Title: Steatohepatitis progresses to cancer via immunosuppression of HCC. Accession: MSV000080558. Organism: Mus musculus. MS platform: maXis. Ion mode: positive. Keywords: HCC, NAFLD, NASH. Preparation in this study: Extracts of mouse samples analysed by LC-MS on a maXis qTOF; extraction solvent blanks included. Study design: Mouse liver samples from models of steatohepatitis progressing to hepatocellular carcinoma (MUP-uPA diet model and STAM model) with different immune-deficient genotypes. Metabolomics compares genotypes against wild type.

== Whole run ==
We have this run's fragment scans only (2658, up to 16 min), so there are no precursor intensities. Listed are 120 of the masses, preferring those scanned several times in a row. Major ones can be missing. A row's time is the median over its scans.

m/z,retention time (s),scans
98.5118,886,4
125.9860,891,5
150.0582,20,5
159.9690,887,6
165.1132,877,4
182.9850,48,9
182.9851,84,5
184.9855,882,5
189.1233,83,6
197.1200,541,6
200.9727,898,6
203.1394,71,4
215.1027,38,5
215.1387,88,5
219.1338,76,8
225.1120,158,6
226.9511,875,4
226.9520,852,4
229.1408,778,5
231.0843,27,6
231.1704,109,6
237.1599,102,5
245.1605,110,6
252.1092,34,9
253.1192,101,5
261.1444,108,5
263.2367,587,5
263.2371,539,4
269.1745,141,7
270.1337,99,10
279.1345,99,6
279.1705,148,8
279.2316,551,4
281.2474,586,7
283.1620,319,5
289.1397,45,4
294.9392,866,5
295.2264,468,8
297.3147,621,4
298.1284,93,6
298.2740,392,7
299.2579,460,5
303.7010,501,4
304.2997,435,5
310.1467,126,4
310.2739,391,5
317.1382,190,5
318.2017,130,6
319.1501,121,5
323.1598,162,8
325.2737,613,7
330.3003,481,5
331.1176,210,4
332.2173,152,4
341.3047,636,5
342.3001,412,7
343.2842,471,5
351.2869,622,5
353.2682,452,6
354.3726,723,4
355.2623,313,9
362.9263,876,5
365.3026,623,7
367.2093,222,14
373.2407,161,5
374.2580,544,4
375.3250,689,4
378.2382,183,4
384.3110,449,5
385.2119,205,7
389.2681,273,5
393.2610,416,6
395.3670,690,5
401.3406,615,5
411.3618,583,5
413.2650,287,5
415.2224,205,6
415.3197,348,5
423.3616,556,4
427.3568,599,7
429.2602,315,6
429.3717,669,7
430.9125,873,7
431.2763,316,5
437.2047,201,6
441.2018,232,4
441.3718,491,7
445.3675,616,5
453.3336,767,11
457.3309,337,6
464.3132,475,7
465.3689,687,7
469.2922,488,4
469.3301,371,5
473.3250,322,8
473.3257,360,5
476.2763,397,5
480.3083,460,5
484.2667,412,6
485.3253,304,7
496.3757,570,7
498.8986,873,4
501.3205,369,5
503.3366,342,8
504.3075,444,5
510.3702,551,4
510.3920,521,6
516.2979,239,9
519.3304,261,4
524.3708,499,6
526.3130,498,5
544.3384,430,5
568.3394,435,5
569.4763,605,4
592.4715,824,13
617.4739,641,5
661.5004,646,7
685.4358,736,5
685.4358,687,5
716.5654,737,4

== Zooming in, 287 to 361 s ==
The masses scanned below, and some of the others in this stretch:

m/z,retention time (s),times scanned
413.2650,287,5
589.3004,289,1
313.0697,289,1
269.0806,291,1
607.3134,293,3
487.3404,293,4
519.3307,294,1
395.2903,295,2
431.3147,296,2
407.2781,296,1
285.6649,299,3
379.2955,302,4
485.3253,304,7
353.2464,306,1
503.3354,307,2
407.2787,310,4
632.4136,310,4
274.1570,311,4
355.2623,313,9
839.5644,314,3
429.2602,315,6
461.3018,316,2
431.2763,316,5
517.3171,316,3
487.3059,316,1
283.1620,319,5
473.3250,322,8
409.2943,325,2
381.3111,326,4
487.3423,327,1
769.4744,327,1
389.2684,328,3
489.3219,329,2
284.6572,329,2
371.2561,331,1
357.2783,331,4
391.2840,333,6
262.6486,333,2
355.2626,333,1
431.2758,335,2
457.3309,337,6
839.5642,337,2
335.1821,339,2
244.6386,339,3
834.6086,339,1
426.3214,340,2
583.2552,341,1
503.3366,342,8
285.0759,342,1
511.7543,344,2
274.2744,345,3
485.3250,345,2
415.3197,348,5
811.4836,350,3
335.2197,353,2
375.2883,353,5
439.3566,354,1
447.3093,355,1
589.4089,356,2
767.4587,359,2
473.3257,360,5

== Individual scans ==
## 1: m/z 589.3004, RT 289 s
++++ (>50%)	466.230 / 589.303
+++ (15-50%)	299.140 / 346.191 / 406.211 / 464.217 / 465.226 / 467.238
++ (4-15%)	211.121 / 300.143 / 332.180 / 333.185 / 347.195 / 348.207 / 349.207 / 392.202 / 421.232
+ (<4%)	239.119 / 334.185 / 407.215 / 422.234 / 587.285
C33H41N4O6+; most likely C33H40N4O6 as [M+H]+. No structure assigned. (p = 0.84).
Assigned peaks:
  589.303 C33H41N4O6+ (precursor)
  464.217 C26H30N3O5+
  406.211 C24H28N3O3+
  392.202 C28H26NO+
  349.207 C14H29N4O6+
  348.207 C22H26N3O+
  346.191 C22H24N3O+
  333.185 C23H25O2+
  332.180 C14H26N3O6+
  299.140 C17H19N2O3+
Candidates for C33H40N4O6 [M+H]+, with the chance of each:
  CC=C1C(=CC2=NC(=Cc3[nH]c(CC4NC(=O)C(CC)=C4C)c(C)c3CCC(=O)O)C(CCC(=O)O)=C2C)NC(=O)C1C (in silico): 13%
  none of these: 87%

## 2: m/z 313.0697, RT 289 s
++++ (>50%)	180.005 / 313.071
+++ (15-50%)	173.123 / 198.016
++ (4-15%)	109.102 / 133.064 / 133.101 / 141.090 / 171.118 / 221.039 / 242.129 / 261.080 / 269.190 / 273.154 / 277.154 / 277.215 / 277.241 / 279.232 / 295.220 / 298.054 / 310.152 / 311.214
Tentative composition C17H13O6+. (p = 0.73).
Assigned peaks:
  313.071 C17H13O6+ (precursor)
  198.016 C8H6O6+•
  133.064 C9H9O+
Candidates for C17H12O6 [M+H]+, with the chance of each:
  Betavulgarin, COc1c2c(cc3occ(-c4ccccc4O)c(=O)c13)OCO2: 24%
  none of these: 76%

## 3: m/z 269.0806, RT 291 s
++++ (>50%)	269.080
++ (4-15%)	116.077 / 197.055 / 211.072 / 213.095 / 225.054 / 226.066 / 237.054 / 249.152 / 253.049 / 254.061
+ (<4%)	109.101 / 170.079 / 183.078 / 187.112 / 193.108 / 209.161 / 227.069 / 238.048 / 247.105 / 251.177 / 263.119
The ion is C16H13O4+.

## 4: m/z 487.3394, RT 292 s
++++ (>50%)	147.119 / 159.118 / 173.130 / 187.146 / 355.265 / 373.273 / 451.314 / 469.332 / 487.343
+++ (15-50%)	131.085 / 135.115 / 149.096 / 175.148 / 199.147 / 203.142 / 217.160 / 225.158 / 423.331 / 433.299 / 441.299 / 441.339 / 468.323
The ion is C30H47O5+. A better scan would help confirm this.

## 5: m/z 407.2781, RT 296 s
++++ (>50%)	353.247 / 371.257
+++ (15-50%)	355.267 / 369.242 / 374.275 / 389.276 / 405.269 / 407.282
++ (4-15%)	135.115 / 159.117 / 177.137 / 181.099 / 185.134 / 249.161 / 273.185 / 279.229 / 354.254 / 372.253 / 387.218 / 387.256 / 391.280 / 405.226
C24H39O5+; most likely C24H38O5 as [M+H]+. No structure assigned.

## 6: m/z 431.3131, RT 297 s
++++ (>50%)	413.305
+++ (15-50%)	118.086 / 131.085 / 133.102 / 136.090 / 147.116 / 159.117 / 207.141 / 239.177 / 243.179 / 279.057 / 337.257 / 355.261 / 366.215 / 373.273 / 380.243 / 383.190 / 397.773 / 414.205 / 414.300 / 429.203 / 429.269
The ion is C27H43O4+. A better scan would help confirm this.

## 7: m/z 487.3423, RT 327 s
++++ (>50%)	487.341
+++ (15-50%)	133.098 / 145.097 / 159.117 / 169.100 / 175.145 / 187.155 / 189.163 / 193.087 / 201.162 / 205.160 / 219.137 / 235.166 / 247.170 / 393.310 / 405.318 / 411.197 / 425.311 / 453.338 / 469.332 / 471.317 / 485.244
Tentative composition C30H47O5+.

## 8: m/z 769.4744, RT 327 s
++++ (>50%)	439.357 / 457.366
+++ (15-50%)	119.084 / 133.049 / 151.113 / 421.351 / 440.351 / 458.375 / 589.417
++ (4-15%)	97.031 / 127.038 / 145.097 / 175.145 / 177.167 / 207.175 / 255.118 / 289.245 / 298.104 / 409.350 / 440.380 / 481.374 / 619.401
Tentative composition C41H69O13+. (p = 0.60).
Assigned peaks:
  619.401 C39H55O6+
  481.374 C25H53O8+
  458.375 C30H50O3+•
  439.357 C30H47O2+
  421.351 C23H49O6+
  298.104 C14H18O7+•
  255.118 C20H15+
  207.175 C14H23O+
  133.049 C5H9O4+

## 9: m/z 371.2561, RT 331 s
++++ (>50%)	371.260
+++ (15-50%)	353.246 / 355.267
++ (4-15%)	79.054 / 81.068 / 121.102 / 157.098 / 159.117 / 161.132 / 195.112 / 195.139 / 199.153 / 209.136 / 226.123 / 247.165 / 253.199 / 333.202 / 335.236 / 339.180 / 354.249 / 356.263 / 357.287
The ion is C24H35O3+. A better scan would help confirm this.

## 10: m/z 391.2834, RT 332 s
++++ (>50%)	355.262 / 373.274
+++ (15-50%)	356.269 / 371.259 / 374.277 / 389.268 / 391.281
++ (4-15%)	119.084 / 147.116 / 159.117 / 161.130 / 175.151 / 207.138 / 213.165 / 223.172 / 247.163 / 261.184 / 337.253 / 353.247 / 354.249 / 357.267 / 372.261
The ion is C24H39O4+. (p = 1.00).
Assigned peaks:
  391.281 C24H39O4+ (precursor)
  373.274 C24H37O3+ (H2O lost)
  355.262 C24H35O2+ (2 H2O lost)
  337.253 C24H33O+ (3 H2O lost)
  261.184 C17H25O2+
  207.138 C13H19O2+
  159.117 C12H15+
  147.116 C11H15+
Candidates, with the chance of each:
  3beta-Hydroxy-11-oxo-5beta-cholan-24-oic Acid, CC(CCC(=O)O)C1CCC2C3CCC4CC(O)CCC4(C)C3C(=O)CC12C as [M+H]+: 6%
  cholic acid, CC(CCC(=O)O)C1CCC2C3C(O)CC4CC(O)CCC4(C)C3CC(O)C12C as [M+H-H2O]+: 4%
  3a,7k-chenodeoxy-cholic-acid, CC(CCC(=O)O)C1CCC2C3C(=O)CC4CC(O)CCC4(C)C3CCC12C as [M+H]+: 4%
  none of these: 86%

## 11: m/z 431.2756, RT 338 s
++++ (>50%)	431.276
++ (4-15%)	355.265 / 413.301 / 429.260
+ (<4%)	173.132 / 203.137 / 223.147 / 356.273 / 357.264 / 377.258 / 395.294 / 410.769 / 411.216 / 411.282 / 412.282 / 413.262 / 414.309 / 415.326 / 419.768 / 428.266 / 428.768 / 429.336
Tentative composition C24H40NaO5+.

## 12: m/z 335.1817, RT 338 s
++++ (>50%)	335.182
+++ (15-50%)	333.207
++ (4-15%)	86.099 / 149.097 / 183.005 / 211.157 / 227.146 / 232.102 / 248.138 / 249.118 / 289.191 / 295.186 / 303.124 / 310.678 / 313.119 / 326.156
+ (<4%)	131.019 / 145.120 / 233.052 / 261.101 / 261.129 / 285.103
Unknown.

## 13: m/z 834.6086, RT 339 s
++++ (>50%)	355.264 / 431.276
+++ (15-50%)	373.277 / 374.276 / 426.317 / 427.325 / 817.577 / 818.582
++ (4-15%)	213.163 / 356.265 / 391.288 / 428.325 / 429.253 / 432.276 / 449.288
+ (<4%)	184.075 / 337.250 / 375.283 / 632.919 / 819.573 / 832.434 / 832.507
The ion is C48H84NO10+.

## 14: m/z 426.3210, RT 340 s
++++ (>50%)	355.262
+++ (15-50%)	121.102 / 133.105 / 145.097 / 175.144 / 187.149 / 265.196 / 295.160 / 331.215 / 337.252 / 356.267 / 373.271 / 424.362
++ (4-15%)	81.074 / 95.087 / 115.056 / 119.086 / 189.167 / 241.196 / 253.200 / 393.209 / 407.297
Tentatively cholic acid, CC(CCC(=O)O)C1CCC2C3C(O)CC4CC(O)CCC4(C)C3CC(O)C12C or a related isomer (C24H40O5, [M+NH4]+).

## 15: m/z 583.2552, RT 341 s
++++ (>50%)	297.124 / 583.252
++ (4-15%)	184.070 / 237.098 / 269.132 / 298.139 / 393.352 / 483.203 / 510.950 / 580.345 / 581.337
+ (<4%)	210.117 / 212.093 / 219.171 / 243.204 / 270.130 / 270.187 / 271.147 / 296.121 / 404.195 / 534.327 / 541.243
Tentative composition C33H35N4O6+. (p = 0.89).
Assigned peaks:
  583.252 C33H35N4O6+ (precursor)
  541.243 C31H33N4O5+ (C2H2O lost)
  483.203 C28H27N4O4+
  298.139 C13H20N3O5+
  297.124 C17H17N2O3+
  269.132 C21H17+
  237.098 C10H13N4O3+
  219.171 C10H23N2O3+
  212.093 C10H14NO4+

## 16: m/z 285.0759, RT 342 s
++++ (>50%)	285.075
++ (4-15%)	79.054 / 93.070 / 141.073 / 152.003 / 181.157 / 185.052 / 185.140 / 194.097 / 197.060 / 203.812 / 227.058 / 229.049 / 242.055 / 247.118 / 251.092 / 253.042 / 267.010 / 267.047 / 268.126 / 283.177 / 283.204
Tentative composition C16H13O5+. A better scan would help confirm this.

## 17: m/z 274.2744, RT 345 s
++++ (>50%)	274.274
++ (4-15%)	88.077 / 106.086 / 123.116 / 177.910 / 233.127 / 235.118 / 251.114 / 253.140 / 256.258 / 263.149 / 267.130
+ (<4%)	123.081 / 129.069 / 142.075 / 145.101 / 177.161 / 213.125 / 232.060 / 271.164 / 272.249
The ion is C16H36NO2+. A better scan would help confirm this.

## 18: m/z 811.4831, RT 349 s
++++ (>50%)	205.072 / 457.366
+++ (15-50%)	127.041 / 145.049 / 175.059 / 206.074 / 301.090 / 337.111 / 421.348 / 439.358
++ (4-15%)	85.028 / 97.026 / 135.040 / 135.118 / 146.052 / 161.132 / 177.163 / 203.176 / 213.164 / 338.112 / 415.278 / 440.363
The ion is C43H71O14+. A better scan would help confirm this.

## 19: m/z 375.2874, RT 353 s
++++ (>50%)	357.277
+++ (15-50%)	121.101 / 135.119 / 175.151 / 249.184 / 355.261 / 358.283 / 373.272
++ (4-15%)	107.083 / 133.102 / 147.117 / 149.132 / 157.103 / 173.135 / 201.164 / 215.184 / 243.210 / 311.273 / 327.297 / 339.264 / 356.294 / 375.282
Tentative composition C24H39O3+. A better scan would help confirm this.

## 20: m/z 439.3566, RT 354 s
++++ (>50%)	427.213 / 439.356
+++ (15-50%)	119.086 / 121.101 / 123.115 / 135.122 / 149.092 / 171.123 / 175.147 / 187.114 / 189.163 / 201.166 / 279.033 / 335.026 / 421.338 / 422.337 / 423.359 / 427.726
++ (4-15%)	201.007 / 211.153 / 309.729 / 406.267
Tentative composition C30H47O2+. Some main peaks are unassigned, so the spectrum may be mixed.

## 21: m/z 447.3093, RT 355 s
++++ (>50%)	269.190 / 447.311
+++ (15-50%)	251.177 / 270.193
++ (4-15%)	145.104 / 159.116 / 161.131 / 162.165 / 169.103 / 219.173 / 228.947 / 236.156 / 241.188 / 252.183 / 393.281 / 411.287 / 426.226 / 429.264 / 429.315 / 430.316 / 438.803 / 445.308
Tentative composition C27H43O5+. (p = 0.81).
Assigned peaks:
  447.311 C27H43O5+ (precursor)
  393.281 C27H37O2+ (3 H2O lost)
  269.190 C19H25O+
  236.156 C18H20+•
  159.116 C12H15+

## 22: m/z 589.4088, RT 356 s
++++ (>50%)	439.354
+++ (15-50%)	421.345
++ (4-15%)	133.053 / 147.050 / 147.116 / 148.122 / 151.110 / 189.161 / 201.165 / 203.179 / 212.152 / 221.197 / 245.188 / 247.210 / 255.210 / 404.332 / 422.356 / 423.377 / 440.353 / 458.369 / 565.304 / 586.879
Tentative composition C35H57O7+. A better scan would help confirm this.

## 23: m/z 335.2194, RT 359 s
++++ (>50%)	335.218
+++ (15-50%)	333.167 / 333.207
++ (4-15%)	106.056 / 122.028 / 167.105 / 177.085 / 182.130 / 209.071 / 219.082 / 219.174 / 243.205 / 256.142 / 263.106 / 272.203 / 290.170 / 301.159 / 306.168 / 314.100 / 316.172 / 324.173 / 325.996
Tentative composition C18H32NaO4+. A better scan would help confirm this.

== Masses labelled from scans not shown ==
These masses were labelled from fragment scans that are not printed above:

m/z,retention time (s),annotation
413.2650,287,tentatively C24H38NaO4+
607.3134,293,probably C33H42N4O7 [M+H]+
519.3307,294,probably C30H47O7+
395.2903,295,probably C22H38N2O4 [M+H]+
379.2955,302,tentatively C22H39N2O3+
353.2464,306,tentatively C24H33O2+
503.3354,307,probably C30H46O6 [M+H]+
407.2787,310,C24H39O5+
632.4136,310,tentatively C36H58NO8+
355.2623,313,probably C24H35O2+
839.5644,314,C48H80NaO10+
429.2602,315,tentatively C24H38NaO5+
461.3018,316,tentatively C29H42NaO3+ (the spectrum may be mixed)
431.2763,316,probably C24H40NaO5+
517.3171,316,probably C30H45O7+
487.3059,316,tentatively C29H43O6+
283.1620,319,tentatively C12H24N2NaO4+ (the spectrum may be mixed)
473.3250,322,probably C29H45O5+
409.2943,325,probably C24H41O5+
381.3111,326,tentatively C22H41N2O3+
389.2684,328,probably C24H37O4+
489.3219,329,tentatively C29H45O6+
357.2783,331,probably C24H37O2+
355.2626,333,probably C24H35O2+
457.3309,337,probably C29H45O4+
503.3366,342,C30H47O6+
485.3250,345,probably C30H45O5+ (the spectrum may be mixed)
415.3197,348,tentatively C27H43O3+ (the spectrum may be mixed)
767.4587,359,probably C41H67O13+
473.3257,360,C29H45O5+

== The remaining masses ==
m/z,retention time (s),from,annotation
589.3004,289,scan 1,probably C33H40N4O6 [M+H]+
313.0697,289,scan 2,tentatively C17H13O6+
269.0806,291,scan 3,probably C16H13O4+
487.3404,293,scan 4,probably C30H47O5+
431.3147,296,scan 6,probably C27H43O4+
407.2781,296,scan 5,probably C24H38O5 [M+H]+
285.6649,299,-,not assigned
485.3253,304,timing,probably [M+H-H2O]+ of the molecule that gives 503.3354 (C30H46O6)
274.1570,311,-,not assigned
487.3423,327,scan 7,tentatively C30H47O5+
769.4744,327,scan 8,tentatively C41H69O13+
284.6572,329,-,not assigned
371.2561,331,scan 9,probably C24H35O3+
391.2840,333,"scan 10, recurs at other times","C24H39O4+ (perhaps background, or a peak's tail)"
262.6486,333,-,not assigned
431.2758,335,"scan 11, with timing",probably [M+Na]+ of the molecule that gives 426.3214 (tentatively cholic acid or an isomer)
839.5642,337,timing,probably [2M+Na]+ of the molecule that gives 426.3214 (tentatively cholic acid or an isomer)
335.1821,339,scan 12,not assigned
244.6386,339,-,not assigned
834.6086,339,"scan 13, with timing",probably [2M+NH4]+ of the molecule that gives 426.3214 (tentatively cholic acid or an isomer)
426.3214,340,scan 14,"tentatively cholic acid or an isomer, C24H40O5 [M+NH4]+"
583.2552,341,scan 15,tentatively C33H35N4O6+
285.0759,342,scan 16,tentatively C16H13O5+
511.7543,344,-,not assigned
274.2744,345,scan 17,probably C16H36NO2+
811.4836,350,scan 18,probably C43H71O14+
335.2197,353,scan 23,tentatively C18H32NaO4+
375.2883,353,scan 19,tentatively C24H39O3+
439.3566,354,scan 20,tentatively C30H47O2+ (the spectrum may be mixed)
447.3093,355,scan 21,tentatively C27H43O5+
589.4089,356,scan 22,tentatively C35H57O7+

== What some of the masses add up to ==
- At 307 s, 2 masses probably come from one molecule, C30H46O6: 503.3354 [M+H]+ and 485.3253 [M+H-H2O]+.
- At 340 s, 4 masses probably come from one molecule, tentatively cholic acid or an isomer (C24H40O5): 426.3214 [M+NH4]+, 431.2758 [M+Na]+, 839.5642 [2M+Na]+ and 834.6086 [2M+NH4]+.